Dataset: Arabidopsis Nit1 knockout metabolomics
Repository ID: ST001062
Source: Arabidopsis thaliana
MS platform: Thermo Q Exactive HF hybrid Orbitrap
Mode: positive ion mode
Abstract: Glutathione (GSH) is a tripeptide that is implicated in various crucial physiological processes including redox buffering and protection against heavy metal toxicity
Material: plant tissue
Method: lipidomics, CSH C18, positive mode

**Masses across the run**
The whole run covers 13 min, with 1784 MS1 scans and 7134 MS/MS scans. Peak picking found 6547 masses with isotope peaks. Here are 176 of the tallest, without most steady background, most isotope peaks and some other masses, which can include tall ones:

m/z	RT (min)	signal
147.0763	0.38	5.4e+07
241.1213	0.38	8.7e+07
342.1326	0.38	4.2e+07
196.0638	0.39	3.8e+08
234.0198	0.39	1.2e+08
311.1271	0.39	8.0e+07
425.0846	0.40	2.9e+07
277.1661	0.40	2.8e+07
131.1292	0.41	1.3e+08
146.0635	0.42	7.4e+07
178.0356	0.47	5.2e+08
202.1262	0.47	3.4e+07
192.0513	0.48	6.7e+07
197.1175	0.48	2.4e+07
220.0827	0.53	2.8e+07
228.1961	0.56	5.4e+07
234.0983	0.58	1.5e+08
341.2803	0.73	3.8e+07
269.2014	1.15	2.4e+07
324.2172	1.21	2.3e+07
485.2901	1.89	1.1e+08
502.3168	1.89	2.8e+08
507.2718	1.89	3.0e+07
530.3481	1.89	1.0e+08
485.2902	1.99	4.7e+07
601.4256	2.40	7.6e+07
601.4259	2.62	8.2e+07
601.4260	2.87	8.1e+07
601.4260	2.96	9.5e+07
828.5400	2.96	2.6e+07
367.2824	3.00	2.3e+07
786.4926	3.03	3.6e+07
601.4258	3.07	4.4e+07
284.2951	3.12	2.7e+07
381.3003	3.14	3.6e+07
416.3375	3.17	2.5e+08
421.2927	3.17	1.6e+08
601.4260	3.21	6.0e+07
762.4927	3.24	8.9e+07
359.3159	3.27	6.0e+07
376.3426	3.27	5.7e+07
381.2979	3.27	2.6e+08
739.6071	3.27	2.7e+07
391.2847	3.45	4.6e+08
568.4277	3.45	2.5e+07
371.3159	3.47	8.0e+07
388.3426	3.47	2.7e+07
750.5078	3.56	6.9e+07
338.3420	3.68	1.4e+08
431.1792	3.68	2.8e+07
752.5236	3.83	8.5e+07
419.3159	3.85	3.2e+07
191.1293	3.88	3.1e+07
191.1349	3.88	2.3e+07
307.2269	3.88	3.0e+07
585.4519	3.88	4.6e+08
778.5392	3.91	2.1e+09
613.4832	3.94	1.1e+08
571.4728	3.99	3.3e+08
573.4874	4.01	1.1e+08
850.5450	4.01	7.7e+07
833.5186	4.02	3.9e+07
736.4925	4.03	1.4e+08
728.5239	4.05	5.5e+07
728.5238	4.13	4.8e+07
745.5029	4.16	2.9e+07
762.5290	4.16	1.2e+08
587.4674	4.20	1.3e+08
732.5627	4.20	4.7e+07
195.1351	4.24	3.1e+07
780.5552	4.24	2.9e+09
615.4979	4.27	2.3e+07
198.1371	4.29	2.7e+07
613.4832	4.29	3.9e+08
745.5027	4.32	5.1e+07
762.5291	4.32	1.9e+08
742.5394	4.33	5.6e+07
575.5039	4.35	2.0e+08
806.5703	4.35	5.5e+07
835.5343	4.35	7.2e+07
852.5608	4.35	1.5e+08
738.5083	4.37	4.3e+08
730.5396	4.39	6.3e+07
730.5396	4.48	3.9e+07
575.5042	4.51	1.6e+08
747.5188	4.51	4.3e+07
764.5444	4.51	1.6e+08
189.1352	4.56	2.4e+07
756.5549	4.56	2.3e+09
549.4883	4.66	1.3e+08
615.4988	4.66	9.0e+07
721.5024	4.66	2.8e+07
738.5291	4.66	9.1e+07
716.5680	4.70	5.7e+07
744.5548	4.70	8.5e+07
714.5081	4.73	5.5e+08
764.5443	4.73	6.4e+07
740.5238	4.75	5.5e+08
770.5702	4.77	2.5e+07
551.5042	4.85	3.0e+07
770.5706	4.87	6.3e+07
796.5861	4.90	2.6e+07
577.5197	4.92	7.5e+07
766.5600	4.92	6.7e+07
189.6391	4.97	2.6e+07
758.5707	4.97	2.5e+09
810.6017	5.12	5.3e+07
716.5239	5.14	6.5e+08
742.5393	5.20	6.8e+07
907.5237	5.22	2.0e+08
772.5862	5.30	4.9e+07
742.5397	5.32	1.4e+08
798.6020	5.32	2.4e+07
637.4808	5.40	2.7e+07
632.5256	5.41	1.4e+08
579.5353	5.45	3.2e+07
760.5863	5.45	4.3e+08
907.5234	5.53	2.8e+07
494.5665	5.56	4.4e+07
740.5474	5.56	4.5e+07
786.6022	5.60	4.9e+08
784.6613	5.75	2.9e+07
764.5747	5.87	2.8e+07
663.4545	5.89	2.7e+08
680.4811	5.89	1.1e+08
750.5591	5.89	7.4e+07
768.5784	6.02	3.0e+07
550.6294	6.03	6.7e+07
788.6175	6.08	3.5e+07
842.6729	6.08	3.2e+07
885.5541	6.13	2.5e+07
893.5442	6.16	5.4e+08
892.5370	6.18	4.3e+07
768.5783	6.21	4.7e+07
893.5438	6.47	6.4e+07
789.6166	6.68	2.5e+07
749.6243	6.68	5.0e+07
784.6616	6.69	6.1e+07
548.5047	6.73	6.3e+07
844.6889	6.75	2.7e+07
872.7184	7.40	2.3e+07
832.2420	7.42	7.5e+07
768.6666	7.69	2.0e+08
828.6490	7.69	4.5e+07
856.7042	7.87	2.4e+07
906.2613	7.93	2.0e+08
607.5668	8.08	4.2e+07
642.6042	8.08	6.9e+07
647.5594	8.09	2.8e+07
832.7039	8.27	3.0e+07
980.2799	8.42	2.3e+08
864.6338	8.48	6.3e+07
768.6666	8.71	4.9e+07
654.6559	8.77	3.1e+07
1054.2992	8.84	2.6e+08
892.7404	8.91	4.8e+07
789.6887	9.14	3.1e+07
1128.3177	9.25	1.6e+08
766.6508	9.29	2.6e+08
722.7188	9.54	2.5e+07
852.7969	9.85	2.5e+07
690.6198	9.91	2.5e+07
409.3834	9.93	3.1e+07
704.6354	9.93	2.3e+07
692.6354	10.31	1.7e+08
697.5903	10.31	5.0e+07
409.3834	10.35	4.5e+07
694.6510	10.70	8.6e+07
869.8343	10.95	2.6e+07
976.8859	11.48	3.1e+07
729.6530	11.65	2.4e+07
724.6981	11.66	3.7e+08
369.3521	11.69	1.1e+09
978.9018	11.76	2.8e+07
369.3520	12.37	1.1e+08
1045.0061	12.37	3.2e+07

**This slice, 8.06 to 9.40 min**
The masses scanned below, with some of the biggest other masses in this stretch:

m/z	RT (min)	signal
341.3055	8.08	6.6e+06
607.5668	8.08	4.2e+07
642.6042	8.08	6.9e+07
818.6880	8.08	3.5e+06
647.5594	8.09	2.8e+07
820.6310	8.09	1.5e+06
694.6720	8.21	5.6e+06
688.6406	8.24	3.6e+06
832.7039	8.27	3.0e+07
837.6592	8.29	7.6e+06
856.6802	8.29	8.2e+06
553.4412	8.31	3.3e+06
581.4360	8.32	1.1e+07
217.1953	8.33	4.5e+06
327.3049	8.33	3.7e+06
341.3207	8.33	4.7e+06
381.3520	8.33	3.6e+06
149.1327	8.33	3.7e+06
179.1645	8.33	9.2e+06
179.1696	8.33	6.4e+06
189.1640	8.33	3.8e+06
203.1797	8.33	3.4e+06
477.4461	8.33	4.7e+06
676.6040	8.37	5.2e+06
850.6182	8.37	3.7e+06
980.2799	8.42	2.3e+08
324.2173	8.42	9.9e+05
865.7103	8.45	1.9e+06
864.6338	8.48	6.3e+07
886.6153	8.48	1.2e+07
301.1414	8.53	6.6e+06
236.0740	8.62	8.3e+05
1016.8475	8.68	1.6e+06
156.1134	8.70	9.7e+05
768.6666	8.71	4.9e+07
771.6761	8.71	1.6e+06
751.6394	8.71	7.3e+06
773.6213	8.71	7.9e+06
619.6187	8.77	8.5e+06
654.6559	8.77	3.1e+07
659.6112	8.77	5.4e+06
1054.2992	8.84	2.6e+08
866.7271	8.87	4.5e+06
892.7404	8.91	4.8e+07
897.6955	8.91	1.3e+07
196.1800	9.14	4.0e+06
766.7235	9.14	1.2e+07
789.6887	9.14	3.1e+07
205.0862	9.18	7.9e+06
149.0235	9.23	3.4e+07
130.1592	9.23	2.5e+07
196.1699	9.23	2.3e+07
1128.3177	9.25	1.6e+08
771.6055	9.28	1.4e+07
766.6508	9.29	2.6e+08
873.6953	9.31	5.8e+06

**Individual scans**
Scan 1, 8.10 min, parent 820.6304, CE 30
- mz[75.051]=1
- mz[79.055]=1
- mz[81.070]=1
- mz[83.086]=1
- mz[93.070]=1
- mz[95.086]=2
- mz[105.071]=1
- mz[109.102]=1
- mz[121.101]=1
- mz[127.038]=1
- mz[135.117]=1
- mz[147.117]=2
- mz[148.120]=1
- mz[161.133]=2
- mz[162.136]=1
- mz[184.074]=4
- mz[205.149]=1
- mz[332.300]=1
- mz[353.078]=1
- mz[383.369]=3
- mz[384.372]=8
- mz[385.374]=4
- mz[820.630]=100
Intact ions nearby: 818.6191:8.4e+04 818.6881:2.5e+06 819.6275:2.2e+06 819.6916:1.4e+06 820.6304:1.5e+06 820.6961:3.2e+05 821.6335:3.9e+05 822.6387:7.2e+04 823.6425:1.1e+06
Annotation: Fragments with one fitting formula: 147.117 C11H15+, 135.117 C10H15+, 121.101 C9H13+, 109.102 C8H13+, 95.086 C7H11+, 93.070 C7H9+, 83.086 C6H11+, 81.070 C6H9+, 79.055 C6H7+.

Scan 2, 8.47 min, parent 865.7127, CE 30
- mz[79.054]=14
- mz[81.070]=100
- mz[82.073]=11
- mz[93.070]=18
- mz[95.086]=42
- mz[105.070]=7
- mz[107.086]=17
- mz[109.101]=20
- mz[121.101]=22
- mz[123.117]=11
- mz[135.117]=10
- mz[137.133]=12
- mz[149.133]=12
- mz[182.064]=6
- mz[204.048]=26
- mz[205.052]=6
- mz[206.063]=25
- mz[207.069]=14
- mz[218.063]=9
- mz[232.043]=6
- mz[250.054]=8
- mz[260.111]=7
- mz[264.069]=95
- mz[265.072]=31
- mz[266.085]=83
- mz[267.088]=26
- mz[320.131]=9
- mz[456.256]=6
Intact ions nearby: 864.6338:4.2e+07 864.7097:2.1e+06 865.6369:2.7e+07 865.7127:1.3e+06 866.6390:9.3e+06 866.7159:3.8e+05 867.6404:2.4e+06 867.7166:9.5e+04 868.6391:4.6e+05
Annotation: Fragments with one fitting formula: 149.133 C11H17+, 137.133 C10H17+, 135.117 C10H15+, 123.117 C9H15+, 121.101 C9H13+, 109.101 C8H13+, 107.086 C8H11+, 105.070 C8H9+, 95.086 C7H11+, 93.070 C7H9+, 81.070 C6H9+, 79.054 C6H7+. The spectrum may be mixed.

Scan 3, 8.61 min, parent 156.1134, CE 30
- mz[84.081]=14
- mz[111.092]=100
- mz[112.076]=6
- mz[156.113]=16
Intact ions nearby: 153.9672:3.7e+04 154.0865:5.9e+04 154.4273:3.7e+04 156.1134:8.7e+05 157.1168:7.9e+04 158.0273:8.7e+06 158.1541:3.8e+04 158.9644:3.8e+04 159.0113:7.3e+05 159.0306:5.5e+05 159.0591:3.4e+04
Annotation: C7H14N3O+; most likely C7H13N3O as [M+H]+. No structure assigned.
Peak assignments: 84.081 C5H10N+ (loss of C2H4N2O) | 111.092 C6H11N2+ (loss of CH3NO) | 112.076 C6H10NO+ (loss of CH4N2) | 156.113 C7H14N3O+ precursor

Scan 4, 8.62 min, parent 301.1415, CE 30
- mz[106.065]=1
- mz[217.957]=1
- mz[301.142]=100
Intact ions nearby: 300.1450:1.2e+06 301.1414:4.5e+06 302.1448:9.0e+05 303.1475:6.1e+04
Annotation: Best ion formula, uncertain: C16H22NaO4+. This scan alone may not settle the call.

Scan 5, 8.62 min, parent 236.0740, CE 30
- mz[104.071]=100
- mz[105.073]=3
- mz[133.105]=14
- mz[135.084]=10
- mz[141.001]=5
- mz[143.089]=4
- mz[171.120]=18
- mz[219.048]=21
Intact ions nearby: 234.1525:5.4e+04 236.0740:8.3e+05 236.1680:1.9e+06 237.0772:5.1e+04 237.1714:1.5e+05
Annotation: Best ion formula, uncertain: C12H14NO2S+. This ion alone may not settle the call. The spectrum may be mixed.
Peak assignments: 141.001 C6H5O2S+ (loss of C6H9N) | 219.048 C12H11O2S+ (loss of NH3)

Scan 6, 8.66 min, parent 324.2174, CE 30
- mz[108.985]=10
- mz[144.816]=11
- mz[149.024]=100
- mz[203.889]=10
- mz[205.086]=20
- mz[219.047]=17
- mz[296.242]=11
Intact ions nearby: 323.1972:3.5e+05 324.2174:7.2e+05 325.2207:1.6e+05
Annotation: Best ion formula, uncertain: C18H30NO4+.
Peak assignments: 149.024 C8H5O3+

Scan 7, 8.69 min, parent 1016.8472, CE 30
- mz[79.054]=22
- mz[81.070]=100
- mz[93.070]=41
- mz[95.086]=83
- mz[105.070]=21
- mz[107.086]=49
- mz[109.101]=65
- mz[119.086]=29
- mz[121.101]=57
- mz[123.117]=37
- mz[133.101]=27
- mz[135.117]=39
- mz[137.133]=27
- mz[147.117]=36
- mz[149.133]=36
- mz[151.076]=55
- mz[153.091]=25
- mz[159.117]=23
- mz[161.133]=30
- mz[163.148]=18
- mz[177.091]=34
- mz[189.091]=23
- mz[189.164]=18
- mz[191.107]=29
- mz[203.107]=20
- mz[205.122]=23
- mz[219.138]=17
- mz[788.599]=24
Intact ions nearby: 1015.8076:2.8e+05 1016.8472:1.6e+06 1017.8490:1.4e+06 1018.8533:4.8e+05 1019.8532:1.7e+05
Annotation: Fragments with one fitting formula: 163.148 C12H19+, 161.133 C12H17+, 159.117 C12H15+, 153.091 C9H13O2+, 151.076 C9H11O2+, 149.133 C11H17+, 147.117 C11H15+, 137.133 C10H17+, 135.117 C10H15+, 123.117 C9H15+, 121.101 C9H13+, 119.086 C9H11+, 109.101 C8H13+, 107.086 C8H11+, 105.070 C8H9+, 95.086 C7H11+, 93.070 C7H9+, 81.070 C6H9+, 79.054 C6H7+.

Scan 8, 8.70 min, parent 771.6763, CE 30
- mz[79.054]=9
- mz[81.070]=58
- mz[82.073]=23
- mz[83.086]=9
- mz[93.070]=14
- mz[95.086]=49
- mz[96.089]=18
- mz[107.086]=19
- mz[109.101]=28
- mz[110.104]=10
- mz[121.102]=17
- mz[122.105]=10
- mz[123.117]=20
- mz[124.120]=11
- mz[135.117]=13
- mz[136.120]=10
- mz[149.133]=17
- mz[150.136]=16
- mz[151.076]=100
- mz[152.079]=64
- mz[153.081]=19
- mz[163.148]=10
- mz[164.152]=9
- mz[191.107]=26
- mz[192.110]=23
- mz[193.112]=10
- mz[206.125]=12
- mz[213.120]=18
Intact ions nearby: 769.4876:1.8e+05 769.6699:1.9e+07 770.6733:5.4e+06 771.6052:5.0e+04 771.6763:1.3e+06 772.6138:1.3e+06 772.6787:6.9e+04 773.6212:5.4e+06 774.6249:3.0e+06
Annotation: Fragments with one fitting formula: 163.148 C12H19+, 151.076 C9H11O2+, 123.117 C9H15+, 121.102 C9H13+, 109.101 C8H13+, 107.086 C8H11+, 95.086 C7H11+, 93.070 C7H9+, 83.086 C6H11+, 81.070 C6H9+, 79.054 C6H7+.

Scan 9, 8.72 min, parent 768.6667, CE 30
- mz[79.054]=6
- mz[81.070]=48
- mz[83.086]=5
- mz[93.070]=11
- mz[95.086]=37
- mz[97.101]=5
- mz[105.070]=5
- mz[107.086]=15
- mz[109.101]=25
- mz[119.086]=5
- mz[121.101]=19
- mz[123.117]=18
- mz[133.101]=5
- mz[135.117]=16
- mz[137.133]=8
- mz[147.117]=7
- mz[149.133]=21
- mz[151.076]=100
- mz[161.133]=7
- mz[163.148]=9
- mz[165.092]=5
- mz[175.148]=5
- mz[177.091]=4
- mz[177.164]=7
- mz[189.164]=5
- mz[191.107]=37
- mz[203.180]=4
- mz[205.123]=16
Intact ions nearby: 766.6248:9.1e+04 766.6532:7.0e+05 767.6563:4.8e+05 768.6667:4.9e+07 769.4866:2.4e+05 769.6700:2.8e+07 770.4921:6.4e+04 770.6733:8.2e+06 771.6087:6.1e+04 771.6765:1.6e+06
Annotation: C53H86NO2+; most likely C53H82O2 as [M+NH4]+. No structure assigned. Likely class: Prenol lipids.
Chance of each structure for C53H82O2 [M+NH4]+: plastochromanol 8, CC(C)=CCCC(C)=CCCC(C)=CCCC(C)=CCCC(C)=CCCC(C)=CCCC(C)=CCCC(C)=CCCC1(C)CCc2cc(O)c(C)c(C)c2O1, p=25% | plastoquinol-9, CC(C)=CCCC(C)=CCCC(C)=CCCC(C)=CCCC(C)=CCCC(C)=CCCC(C)=CCCC(C)=CCCC(C)=CCc1cc(O)c(C)c(C)c1O, p=22% | other, p=53%
Peak assignments: 79.054 C6H7+ | 81.070 C6H9+ | 83.086 C6H11+ | 93.070 C7H9+ | 95.086 C7H11+ | 97.101 C7H13+ | 105.070 C8H9+ | 107.086 C8H11+ | 109.101 C8H13+ | 119.086 C9H11+ | 121.101 C9H13+ | 123.117 C9H15+ | 133.101 C10H13+ | 135.117 C10H15+ | 137.133 C10H17+ | 147.117 C11H15+ | 149.133 C11H17+ | 151.076 C9H11O2+ | 161.133 C12H17+ | 163.148 C12H19+ | 165.092 C10H13O2+ | 175.148 C13H19+ | 177.091 C11H13O2+ | 177.164 C13H21+ | 189.164 C14H21+ | 191.107 C12H15O2+ | 203.180 C15H23+ | 205.123 C13H17O2+

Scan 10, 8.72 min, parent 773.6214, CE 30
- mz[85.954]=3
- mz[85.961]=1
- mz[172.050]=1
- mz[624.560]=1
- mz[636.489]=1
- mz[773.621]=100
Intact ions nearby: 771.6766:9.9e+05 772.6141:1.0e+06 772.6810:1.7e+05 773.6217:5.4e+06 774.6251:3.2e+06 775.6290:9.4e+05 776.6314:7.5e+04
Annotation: Appears at about the same time as scan 9, and the two masses fit one molecule, C53H82O2, as [M+NH4]+ there and [M+Na]+ here. The ion is then C53H82NaO2+.

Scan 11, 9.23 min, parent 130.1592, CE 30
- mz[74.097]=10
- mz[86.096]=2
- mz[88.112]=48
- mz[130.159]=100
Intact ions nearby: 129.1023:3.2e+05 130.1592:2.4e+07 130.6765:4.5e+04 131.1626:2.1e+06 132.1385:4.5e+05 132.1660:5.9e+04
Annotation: The ion is C8H20N+. Likely class: Organonitrogen compounds.
Peak assignments: 74.097 C4H12N+ (loss of C4H8) | 88.112 C5H14N+ (loss of C3H6) | 130.159 C8H20N+ precursor

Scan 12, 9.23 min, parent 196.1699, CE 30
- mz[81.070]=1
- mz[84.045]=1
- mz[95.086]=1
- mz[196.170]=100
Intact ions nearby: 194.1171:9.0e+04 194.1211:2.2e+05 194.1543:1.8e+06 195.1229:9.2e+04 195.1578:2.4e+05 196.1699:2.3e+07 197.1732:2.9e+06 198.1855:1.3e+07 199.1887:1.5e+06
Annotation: The ion is C12H22NO+.
Peak assignments: 81.070 C6H9+ | 84.045 C4H6NO+ | 95.086 C7H11+ | 196.170 C12H22NO+ precursor

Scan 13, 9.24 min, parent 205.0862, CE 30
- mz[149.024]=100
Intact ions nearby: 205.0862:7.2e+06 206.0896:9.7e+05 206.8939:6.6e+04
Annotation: The ion is C12H13O3+.
Peak assignments: 149.024 C8H5O3+ (loss of C4H8)

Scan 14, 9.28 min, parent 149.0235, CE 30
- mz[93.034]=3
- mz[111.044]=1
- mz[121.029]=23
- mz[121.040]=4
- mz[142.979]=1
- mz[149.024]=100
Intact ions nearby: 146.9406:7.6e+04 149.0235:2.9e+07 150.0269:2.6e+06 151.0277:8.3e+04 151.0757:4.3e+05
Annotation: The ion is C8H5O3+.
Peak assignments: 93.034 C6H5O+ (loss of C2O2) | 121.029 C7H5O2+ (loss of CO) | 149.024 C8H5O3+ precursor

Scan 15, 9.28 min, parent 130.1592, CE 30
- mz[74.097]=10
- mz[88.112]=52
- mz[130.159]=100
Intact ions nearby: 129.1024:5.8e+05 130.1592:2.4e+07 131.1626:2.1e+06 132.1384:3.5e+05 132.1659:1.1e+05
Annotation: The ion is C8H20N+. Likely class: Organonitrogen compounds.
Peak assignments: 74.097 C4H12N+ (loss of C4H8) | 88.112 C5H14N+ (loss of C3H6) | 130.159 C8H20N+ precursor

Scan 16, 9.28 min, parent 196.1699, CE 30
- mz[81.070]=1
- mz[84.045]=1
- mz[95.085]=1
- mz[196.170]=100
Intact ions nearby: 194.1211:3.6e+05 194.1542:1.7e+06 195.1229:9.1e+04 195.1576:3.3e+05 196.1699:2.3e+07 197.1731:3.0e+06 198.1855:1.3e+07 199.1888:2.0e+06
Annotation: The ion is C12H22NO+.
Peak assignments: 81.070 C6H9+ | 84.045 C4H6NO+ | 95.085 C7H11+ | 196.170 C12H22NO+ precursor

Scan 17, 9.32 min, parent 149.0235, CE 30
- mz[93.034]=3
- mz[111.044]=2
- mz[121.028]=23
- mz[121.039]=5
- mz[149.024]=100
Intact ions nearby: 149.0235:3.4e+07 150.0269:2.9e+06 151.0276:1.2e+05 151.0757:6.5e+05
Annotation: The ion is C8H5O3+.
Peak assignments: 93.034 C6H5O+ (loss of C2O2) | 121.028 C7H5O2+ (loss of CO) | 149.024 C8H5O3+ precursor

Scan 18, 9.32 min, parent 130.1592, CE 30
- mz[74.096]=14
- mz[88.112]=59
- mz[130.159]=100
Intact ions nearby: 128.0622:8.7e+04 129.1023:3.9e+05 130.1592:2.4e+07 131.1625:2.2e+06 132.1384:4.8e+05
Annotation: The ion is C8H20N+.
Peak assignments: 74.096 C4H12N+ (loss of C4H8) | 88.112 C5H14N+ (loss of C3H6) | 130.159 C8H20N+ precursor

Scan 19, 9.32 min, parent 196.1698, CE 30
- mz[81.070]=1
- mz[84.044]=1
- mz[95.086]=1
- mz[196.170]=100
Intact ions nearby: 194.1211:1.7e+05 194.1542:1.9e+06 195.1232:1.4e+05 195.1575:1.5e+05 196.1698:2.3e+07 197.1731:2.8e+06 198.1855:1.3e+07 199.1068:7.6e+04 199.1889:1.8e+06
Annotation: The ion is C12H22NO+.
Peak assignments: 81.070 C6H9+ | 84.044 C4H6NO+ | 95.086 C7H11+ | 196.170 C12H22NO+ precursor

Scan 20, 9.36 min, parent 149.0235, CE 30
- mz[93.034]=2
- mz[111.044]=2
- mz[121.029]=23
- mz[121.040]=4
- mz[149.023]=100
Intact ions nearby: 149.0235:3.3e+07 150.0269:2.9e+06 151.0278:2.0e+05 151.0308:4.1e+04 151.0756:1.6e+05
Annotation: The ion is C8H5O3+.
Peak assignments: 93.034 C6H5O+ (loss of C2O2) | 121.029 C7H5O2+ (loss of CO) | 149.023 C8H5O3+ precursor

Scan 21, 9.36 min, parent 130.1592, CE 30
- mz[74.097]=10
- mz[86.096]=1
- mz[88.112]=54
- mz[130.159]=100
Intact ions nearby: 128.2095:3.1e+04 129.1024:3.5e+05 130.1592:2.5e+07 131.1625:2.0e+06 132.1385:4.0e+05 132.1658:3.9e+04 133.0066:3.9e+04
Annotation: The ion is C8H20N+.
Peak assignments: 74.097 C4H12N+ (loss of C4H8) | 88.112 C5H14N+ (loss of C3H6) | 130.159 C8H20N+ precursor

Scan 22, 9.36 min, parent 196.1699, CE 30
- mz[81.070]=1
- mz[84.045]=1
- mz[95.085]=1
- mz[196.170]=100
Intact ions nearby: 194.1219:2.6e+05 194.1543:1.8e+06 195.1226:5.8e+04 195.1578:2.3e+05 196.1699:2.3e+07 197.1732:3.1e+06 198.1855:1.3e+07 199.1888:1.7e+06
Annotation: The ion is C12H22NO+.
Peak assignments: 81.070 C6H9+ | 84.045 C4H6NO+ | 95.085 C7H11+ | 196.170 C12H22NO+ precursor

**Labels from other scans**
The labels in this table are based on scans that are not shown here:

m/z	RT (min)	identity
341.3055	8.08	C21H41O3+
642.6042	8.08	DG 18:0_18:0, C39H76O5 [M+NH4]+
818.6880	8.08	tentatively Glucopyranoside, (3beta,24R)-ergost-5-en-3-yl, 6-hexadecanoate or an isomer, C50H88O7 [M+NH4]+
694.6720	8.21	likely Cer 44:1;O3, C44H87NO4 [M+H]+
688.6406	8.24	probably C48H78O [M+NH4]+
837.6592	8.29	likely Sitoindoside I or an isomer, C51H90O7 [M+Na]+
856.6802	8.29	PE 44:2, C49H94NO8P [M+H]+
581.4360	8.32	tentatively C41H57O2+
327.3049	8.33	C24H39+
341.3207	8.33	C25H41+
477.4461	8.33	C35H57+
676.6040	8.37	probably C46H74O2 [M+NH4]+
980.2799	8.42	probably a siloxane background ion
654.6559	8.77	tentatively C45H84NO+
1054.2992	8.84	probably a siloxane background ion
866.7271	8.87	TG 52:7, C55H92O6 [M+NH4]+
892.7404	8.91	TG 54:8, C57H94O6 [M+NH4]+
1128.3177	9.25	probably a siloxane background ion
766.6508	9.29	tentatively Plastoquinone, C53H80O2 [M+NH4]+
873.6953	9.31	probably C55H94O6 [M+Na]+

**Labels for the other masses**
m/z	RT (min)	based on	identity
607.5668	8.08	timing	probably [M+H-H2O]+ of the molecule that gives 642.6042 (DG 18:0_18:0)
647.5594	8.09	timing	probably [M+Na]+ of the molecule that gives 642.6042 (DG 18:0_18:0)
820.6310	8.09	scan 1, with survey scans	probably an isotope peak of 819.6274
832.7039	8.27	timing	probably [M+NH4]+ of the molecule that gives 837.6592 (likely Sitoindoside I or an isomer)
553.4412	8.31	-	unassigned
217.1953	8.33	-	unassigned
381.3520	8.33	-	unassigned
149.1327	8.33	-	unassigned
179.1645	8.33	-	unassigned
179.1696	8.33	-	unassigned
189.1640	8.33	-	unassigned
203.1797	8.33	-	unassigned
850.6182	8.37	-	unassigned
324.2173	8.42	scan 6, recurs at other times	tentatively C18H30NO4+ (perhaps background, or a peak's tail)
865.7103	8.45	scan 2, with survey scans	probably an isotope peak of 864.7073
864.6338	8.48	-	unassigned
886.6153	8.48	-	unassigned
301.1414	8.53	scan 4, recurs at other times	tentatively C16H22NaO4+ (perhaps background, or a peak's tail)
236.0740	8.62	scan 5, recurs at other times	tentatively C12H14NO2S+ (the spectrum may be mixed) (perhaps background, or a peak's tail)
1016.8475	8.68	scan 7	unassigned
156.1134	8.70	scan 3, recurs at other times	probably C7H13N3O [M+H]+ (perhaps background, or a peak's tail)
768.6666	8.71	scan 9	probably C53H82O2 [M+NH4]+
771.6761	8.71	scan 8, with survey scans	probably an isotope peak of 768.6666
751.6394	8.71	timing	probably [M+H]+ of the molecule that gives 768.6666 (C53H82O2)
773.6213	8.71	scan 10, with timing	probably [M+Na]+ of the molecule that gives 768.6666 (C53H82O2)
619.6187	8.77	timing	probably [M+H-H2O]+ of the molecule that gives 654.6559 (tentatively C45H80O)
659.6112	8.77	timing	probably [M+Na]+ of the molecule that gives 654.6559 (tentatively C45H80O)
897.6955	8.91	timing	probably [M+Na]+ of the molecule that gives 892.7404 (TG 54:8)
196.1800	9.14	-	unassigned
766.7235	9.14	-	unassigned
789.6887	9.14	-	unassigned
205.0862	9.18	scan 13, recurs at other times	C12H13O3+ (perhaps background, or a peak's tail)
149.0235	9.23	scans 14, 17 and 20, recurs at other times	C8H5O3+ (perhaps background, or a peak's tail)
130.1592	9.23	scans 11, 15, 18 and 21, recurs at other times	C8H20N+ (perhaps background, or a peak's tail)
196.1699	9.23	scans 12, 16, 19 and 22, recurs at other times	C12H22NO+ (perhaps background, or a peak's tail)
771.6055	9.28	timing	probably [M+Na]+ of the molecule that gives 766.6508 (tentatively Plastoquinone)

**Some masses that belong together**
- At 8.08 min, 3 masses probably come from one molecule, DG 18:0_18:0 (C39H76O5): 642.6042 [M+NH4]+, 647.5594 [M+Na]+ and 607.5668 [M+H-H2O]+.
- At 8.29 min, 2 masses probably come from one molecule, likely Sitoindoside I or an isomer (C51H90O7): 837.6592 [M+Na]+ and 832.7039 [M+NH4]+.
- At 8.71 min, 3 masses probably come from one molecule, C53H82O2: 768.6666 [M+NH4]+, 751.6394 [M+H]+ and 773.6213 [M+Na]+.
- At 8.77 min, 3 masses probably come from one molecule, C45H80O: 654.6559 [M+NH4]+, 659.6112 [M+Na]+ and 619.6187 [M+H-H2O]+.
- At 8.91 min, 2 masses probably come from one molecule, TG 54:8 (C57H94O6): 892.7404 [M+NH4]+ and 897.6955 [M+Na]+.
- At 9.29 min, 2 masses probably come from one molecule, tentatively Plastoquinone (C53H80O2): 766.6508 [M+NH4]+ and 771.6055 [M+Na]+.